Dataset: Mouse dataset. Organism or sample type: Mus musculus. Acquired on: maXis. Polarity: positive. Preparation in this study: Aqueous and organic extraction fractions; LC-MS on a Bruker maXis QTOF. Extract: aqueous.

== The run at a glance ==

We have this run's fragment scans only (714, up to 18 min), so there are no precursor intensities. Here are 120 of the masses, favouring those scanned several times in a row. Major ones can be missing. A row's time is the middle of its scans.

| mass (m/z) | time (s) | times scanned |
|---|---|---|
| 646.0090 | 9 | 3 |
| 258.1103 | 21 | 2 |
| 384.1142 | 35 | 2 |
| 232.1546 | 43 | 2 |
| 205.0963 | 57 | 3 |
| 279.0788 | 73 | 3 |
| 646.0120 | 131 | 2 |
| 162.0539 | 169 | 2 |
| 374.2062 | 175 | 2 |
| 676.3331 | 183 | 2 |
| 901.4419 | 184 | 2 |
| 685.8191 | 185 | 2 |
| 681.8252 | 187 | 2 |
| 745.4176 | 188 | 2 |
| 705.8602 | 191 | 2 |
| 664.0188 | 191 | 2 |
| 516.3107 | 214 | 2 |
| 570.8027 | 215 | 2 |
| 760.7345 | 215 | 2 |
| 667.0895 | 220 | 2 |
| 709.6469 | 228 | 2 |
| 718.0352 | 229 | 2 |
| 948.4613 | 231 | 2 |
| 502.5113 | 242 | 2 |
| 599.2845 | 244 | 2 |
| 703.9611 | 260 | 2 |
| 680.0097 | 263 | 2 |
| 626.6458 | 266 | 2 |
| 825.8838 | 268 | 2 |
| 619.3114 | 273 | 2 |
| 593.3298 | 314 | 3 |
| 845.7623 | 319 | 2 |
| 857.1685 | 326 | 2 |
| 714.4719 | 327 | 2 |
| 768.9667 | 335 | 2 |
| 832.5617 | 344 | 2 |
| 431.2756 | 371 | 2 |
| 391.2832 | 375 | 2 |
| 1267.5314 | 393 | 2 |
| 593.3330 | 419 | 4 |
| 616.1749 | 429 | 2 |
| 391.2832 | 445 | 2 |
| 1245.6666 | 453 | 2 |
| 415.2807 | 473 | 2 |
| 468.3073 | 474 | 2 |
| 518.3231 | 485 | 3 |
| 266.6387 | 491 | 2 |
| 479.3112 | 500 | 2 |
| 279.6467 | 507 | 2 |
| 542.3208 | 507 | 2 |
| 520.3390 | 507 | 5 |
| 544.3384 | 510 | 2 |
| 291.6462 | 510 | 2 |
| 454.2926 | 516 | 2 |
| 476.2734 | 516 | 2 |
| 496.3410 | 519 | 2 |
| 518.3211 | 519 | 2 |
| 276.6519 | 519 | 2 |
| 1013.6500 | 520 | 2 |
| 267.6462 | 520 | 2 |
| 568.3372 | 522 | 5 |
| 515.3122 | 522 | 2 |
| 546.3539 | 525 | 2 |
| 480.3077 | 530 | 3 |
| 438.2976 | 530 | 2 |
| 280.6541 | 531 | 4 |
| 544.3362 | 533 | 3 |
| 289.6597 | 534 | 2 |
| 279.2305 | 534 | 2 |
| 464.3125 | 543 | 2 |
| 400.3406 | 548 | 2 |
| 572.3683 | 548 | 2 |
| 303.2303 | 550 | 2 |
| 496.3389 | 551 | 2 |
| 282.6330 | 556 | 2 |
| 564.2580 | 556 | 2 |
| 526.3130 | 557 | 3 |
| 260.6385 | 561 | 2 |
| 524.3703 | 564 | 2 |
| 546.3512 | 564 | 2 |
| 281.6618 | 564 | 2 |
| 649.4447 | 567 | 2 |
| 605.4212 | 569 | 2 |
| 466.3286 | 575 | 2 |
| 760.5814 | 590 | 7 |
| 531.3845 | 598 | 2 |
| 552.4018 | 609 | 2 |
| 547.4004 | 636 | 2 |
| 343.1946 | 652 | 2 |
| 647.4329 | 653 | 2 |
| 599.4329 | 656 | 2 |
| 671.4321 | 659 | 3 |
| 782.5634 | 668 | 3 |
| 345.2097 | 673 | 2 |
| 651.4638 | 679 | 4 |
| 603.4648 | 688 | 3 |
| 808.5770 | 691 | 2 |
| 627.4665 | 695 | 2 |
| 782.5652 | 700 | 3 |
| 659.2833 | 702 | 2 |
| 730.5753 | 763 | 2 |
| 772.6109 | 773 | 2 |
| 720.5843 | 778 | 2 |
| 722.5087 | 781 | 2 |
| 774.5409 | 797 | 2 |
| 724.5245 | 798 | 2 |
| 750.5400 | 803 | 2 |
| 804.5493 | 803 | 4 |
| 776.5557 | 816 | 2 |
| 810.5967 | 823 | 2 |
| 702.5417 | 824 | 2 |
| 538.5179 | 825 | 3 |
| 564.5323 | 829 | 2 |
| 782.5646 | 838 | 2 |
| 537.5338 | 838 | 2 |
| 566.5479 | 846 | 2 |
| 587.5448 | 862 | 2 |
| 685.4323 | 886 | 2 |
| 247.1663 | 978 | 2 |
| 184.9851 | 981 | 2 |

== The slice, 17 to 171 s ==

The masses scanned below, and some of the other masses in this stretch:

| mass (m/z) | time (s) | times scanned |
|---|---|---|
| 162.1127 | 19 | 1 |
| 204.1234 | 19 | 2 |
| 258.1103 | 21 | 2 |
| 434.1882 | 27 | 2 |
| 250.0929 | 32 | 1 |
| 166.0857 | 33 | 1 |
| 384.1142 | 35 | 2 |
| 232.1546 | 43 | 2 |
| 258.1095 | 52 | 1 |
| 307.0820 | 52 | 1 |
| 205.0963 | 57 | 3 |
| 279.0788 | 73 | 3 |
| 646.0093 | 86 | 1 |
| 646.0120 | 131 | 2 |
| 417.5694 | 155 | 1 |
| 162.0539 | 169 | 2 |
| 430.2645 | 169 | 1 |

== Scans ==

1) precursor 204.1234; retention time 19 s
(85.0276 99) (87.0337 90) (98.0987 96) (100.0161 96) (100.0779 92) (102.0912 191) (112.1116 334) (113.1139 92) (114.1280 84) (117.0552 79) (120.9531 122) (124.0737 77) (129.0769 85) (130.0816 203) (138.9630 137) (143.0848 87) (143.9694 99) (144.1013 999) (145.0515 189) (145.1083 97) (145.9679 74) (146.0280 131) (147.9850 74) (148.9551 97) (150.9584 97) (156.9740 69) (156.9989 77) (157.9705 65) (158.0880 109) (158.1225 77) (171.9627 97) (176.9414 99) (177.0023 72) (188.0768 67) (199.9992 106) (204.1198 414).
Tentative composition C9H18NO4+.
Assigned peaks:
- 85.0276 C4H5O2+
- 102.0912 C5H12NO+
- 112.1116 C7H14N+ (loss of C2H4O4)
- 114.1280 C7H16N+ (loss of C2H2O4)
- 144.1013 C7H14NO2+ (loss of C2H4O2)
- 204.1198 C9H18NO4+ precursor

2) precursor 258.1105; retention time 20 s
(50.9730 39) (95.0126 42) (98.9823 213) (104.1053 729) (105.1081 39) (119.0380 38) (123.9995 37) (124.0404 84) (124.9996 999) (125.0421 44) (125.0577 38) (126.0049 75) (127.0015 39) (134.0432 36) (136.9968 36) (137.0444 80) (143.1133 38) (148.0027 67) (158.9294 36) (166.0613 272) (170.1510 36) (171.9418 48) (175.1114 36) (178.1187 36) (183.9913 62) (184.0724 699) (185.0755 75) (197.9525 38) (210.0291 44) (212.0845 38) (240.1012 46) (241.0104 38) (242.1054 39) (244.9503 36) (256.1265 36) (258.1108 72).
The ion is C8H21NO6P+. A better scan would help confirm this.
Assigned peaks:
- 95.0126 C5H3O2+
- 124.9996 C2H6O4P+
- 166.0613 C5H13NO3P+ (loss of C3H8O3)
- 184.0724 C5H15NO4P+ (loss of C3H6O2)
- 258.1108 C8H21NO6P+ precursor

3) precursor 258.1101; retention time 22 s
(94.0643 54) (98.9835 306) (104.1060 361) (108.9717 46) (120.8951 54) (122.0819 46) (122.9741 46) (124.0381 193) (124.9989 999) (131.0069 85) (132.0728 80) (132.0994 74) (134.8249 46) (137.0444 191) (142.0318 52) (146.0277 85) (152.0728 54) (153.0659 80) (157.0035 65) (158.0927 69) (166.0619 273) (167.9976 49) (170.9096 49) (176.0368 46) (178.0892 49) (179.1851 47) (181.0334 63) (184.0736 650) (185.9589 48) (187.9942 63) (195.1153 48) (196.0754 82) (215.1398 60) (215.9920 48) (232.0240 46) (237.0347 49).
The ion is C8H21NO6P+.
Assigned peaks:
- 94.0643 C6H8N+
- 98.9835 H4O4P+
- 104.1060 C5H14NO+
- 124.0381 C6H6NO2+
- 124.9989 C2H6O4P+
- 153.0659 C5H14O3P+
- 166.0619 C5H13NO3P+ (loss of C3H8O3)

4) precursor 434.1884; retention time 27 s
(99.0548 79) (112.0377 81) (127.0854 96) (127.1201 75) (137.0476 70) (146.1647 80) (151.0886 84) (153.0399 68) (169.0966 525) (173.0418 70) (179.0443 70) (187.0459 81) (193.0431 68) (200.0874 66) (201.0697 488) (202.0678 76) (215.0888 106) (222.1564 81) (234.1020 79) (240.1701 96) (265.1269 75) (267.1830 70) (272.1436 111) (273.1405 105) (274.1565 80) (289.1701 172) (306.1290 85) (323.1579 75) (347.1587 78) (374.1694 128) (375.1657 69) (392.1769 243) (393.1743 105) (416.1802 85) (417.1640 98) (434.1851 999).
Ion C17H32N5O4S2+, likely [M+H]+ of C17H31N5O4S2; structure open. A better scan would help confirm this.
Assigned peaks:
- 99.0548 C4H7N2O+
- 127.0854 C6H11N2O+
- 146.1647 C7H20N3+
- 151.0886 C5H15N2OS+
- 169.0966 C8H13N2O2+
- 173.0418 C11H9S+
- 179.0443 C8H7N2O3+
- 187.0459 C5H7N4O4+
- 193.0431 C9H9N2OS+
- 202.0678 C12H12NS+
- 240.1701 C12H22N3O2+
- 267.1830 C10H27N4O2S+
- 273.1405 C16H21N2S+
- 274.1565 C12H24N3O2S+
- 306.1290 C12H24N3O2S2+
- 347.1587 C13H25N5O4S+•
- 392.1769 C15H30N5O3S2+ (loss of C2H2O)
- 434.1851 C17H32N5O4S2+ precursor

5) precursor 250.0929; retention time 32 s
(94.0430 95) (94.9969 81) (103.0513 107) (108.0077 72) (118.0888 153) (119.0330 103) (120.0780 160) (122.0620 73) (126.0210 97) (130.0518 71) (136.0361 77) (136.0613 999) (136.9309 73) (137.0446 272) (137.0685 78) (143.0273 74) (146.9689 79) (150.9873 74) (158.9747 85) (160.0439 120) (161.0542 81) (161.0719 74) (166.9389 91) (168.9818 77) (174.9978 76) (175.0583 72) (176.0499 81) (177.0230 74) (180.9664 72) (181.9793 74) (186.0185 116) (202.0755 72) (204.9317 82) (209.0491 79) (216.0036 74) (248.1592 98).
The ion is C10H12N5O3+.
Assigned peaks:
- 136.0613 C5H6N5+
- 137.0446 C5H5N4O+
Possible structures (probability):
- Adenosine, Nc1ncnc2c1ncn2C1OC(CO)C(O)C1O as [M+H-H2O]+ (7%)
- Nc1ncnc2c1ncn2C1OC(CO)C2OC21 as [M+H]+ (4%)
- not listed (89%)

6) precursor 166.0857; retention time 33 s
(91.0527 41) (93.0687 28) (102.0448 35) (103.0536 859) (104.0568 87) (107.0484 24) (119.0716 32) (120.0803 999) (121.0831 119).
Level 2: Phenylalanine | C9H11NO2 | [M+H]+ | NC(Cc1ccccc1)C(=O)O.
Assigned peaks:
- 93.0687 C7H9+ from *Cc1ccccc1
- 103.0536 C8H7+ (loss of CH5NO2)
- 107.0484 C7H7O+ (loss of C2H5NO)
- 120.0803 C8H10N+ phenylalanine immonium

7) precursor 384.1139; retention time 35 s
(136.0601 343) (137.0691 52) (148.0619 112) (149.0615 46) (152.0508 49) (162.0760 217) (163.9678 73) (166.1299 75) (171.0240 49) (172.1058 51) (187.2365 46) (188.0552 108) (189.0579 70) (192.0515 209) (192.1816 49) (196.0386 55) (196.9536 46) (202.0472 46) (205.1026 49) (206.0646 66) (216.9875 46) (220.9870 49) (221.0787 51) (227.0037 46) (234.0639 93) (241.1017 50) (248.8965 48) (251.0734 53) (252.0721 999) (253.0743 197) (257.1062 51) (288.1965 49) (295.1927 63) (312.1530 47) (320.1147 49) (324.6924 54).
C14H17N5O8, [M+H]+: S-N6-succinyladenosine or an isomer (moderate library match). O=C(O)CC(Nc1ncnc2c1ncn2C1OC(CO)C(O)C1O)C(=O)O.
Assigned peaks:
- 136.0601 C4H10NO4+
- 148.0619 C6H6N5+
- 192.0515 C7H6N5O2+
- 206.0646 C7H12NO6+
- 252.0721 C9H10N5O4+

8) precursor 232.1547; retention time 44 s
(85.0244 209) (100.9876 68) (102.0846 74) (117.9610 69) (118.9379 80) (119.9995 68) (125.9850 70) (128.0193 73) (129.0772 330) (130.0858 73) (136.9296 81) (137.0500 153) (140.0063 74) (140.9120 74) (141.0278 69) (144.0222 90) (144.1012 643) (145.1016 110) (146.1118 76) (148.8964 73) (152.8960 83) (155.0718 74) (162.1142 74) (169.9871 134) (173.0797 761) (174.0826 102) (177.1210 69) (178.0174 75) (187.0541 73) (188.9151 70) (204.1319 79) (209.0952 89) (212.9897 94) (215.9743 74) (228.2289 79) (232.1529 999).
The ion is C11H22NO4+. A better scan would help confirm this.
Assigned peaks:
- 130.0858 C6H12NO2+
- 144.1012 C7H14NO2+ (loss of C4H8O2)
- 173.0797 C8H13O4+ (loss of C3H9N)
- 232.1529 C11H22NO4+ precursor

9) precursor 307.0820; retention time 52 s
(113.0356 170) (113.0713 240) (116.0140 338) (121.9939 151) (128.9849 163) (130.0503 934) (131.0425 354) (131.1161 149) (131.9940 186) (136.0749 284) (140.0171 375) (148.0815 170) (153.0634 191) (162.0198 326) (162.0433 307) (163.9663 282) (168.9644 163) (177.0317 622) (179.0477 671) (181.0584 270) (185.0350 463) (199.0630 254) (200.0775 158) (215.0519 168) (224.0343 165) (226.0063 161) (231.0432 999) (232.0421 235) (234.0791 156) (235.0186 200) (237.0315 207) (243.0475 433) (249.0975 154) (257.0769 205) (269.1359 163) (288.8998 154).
Fragments with one fitting formula: 113.0713 C5H9N2O+. No formula scored well. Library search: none.

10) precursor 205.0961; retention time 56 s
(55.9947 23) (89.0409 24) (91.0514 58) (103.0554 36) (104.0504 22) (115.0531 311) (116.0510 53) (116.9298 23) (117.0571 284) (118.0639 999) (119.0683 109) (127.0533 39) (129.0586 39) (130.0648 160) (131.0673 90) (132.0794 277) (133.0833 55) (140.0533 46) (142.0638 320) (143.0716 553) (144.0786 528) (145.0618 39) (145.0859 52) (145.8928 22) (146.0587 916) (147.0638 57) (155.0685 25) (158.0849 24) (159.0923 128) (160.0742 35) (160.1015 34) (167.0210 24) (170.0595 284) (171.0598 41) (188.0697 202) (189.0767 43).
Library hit: Tryptophan; C11H12N2O2; [M+H]+; NC(Cc1c[nH]c2ccccc12)C(=O)O.
Assigned peaks:
- 115.0531 C9H7+ (loss of C2H6N2O2)
- 117.0571 C8H7N+•
- 118.0639 C8H8N+ from *c1c[nH]c2ccccc12
- 127.0533 C10H7+ (loss of CH6N2O2)
- 130.0648 C9H8N+ indolylmethyl (quinolinium)
- 132.0794 C9H10N+ from *Cc1c[nH]c2ccccc12
- 142.0638 C10H8N+ (loss of CH5NO2)
- 143.0716 C10H9N+•
- 146.0587 C9H8NO+ (loss of C2H5NO)
- 170.0595 C11H8NO+ (loss of H2O + NH3)
- 188.0697 C11H10NO2+ (loss of NH3)

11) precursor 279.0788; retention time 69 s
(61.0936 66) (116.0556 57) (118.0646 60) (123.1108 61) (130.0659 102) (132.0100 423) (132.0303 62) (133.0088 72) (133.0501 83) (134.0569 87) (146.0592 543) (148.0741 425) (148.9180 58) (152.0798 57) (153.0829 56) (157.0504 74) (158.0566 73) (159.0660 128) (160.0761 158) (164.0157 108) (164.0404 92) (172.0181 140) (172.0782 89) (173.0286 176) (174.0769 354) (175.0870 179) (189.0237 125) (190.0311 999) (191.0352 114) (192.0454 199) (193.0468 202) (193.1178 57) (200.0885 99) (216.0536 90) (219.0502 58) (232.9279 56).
Ion C13H15N2O3S+, likely [M+H]+ of C13H14N2O3S; structure open.
Assigned peaks:
- 118.0646 C8H8N+
- 132.0100 C4H6NO2S+
- 146.0592 C9H8NO+
- 148.0741 C9H10NO+
- 164.0157 C8H6NOS+
- 172.0181 C7H8O3S+•
- 173.0286 C10H7NS+•
- 174.0769 C10H10N2O+•
- 189.0237 C10H7NOS+•
- 190.0311 C10H8NOS+ (loss of C3H7NO2)
Possible structures for C13H14N2O3S [M+H]+ (probability):
- O=C(O)C1CSC(Cc2c[nH]c3ccc(O)cc23)N1 (46%)
- not listed (54%)

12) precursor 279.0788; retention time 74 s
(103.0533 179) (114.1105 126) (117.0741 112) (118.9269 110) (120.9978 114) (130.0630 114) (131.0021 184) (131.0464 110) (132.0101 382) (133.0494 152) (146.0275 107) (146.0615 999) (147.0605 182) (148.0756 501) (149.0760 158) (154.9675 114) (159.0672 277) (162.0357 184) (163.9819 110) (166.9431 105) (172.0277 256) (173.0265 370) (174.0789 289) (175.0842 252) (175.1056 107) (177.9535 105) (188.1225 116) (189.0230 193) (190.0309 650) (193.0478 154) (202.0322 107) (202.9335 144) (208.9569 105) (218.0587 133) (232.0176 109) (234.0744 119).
Ion C13H15N2O3S+, likely [M+H]+ of C13H14N2O3S; structure open.

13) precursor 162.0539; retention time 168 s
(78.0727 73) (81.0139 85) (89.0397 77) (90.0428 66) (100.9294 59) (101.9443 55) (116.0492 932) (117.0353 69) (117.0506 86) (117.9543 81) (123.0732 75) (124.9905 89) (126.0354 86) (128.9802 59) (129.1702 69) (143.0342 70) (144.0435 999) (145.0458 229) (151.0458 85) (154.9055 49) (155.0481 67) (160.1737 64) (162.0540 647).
Ion C9H8NO2+, likely [M+H]+ of C9H7NO2; structure open. A better scan would help confirm this.
Assigned peaks:
- 116.0492 C8H6N+ (loss of CH2O2)
- 144.0435 C9H6NO+ (loss of H2O)
- 162.0540 C9H8NO2+ precursor
Possible structures for C9H7NO2 [M+H]+ (probability):
- 2,8-Quinolinediol, O=c1ccc2cccc(O)c2[nH]1 (12%)
- quinoline-2,6-diol, Oc1ccc2nc(O)ccc2c1 (4%)
- Quinoline-4,8-diol, Oc1ccnc2c(O)cccc12 (4%)
- not listed (80%)

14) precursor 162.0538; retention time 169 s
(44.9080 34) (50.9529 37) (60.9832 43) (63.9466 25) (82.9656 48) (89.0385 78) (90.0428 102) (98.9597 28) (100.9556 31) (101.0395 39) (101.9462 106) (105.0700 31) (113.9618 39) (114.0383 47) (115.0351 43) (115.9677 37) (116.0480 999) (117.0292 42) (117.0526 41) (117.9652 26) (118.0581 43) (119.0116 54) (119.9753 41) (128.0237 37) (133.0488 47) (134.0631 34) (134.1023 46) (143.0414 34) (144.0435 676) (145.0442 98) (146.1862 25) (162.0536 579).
Ion C9H8NO2+, likely [M+H]+ of C9H7NO2; structure open. Class: Quinolines and derivatives. A better scan would help confirm this.
Assigned peaks:
- 89.0385 C7H5+ (loss of C2H3NO2)
- 116.0480 C8H6N+ (loss of CH2O2)
- 144.0435 C9H6NO+ (loss of H2O)
- 162.0536 C9H8NO2+ precursor
Possible structures for C9H7NO2 [M+H]+ (probability):
- 2,8-Quinolinediol, O=c1ccc2cccc(O)c2[nH]1 (12%)
- quinoline-2,6-diol, Oc1ccc2nc(O)ccc2c1 (4%)
- Quinoline-4,8-diol, Oc1ccnc2c(O)cccc12 (4%)
- not listed (80%)

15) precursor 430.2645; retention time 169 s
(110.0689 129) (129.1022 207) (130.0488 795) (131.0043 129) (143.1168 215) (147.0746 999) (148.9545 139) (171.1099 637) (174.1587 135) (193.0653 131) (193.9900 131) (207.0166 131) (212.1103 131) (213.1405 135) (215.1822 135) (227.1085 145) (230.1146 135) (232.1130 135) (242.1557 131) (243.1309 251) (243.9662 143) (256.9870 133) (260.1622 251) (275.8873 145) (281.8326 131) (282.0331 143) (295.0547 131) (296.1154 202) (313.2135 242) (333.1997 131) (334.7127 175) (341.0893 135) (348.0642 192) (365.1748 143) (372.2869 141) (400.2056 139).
Fragments with one fitting formula: 174.1587 C8H20N3O+, 130.0488 C5H8NO3+, 129.1022 C6H13N2O+. No formula scored well. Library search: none.

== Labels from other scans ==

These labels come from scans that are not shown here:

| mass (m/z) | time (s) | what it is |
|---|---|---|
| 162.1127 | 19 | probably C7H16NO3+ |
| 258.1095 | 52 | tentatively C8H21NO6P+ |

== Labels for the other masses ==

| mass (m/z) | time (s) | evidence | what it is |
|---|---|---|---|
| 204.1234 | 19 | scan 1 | tentatively C9H18NO4+ |
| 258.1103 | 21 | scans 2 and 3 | probably C8H21NO6P+ |
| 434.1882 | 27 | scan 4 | probably C17H31N5O4S2 [M+H]+ |
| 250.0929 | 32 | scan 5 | C10H12N5O3+ |
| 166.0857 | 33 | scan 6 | putatively Phenylalanine, C9H11NO2 [M+H]+ |
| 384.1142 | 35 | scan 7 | tentatively S-N6-succinyladenosine or an isomer, C14H17N5O8 [M+H]+ |
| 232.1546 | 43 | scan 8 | probably C11H22NO4+ |
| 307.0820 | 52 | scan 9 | no label |
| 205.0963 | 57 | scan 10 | putatively Tryptophan, C11H12N2O2 [M+H]+ |
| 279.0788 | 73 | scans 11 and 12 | probably C13H14N2O3S [M+H]+ |
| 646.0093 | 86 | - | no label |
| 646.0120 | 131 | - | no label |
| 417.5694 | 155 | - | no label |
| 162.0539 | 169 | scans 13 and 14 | probably C9H7NO2 [M+H]+ |
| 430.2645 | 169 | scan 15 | no label |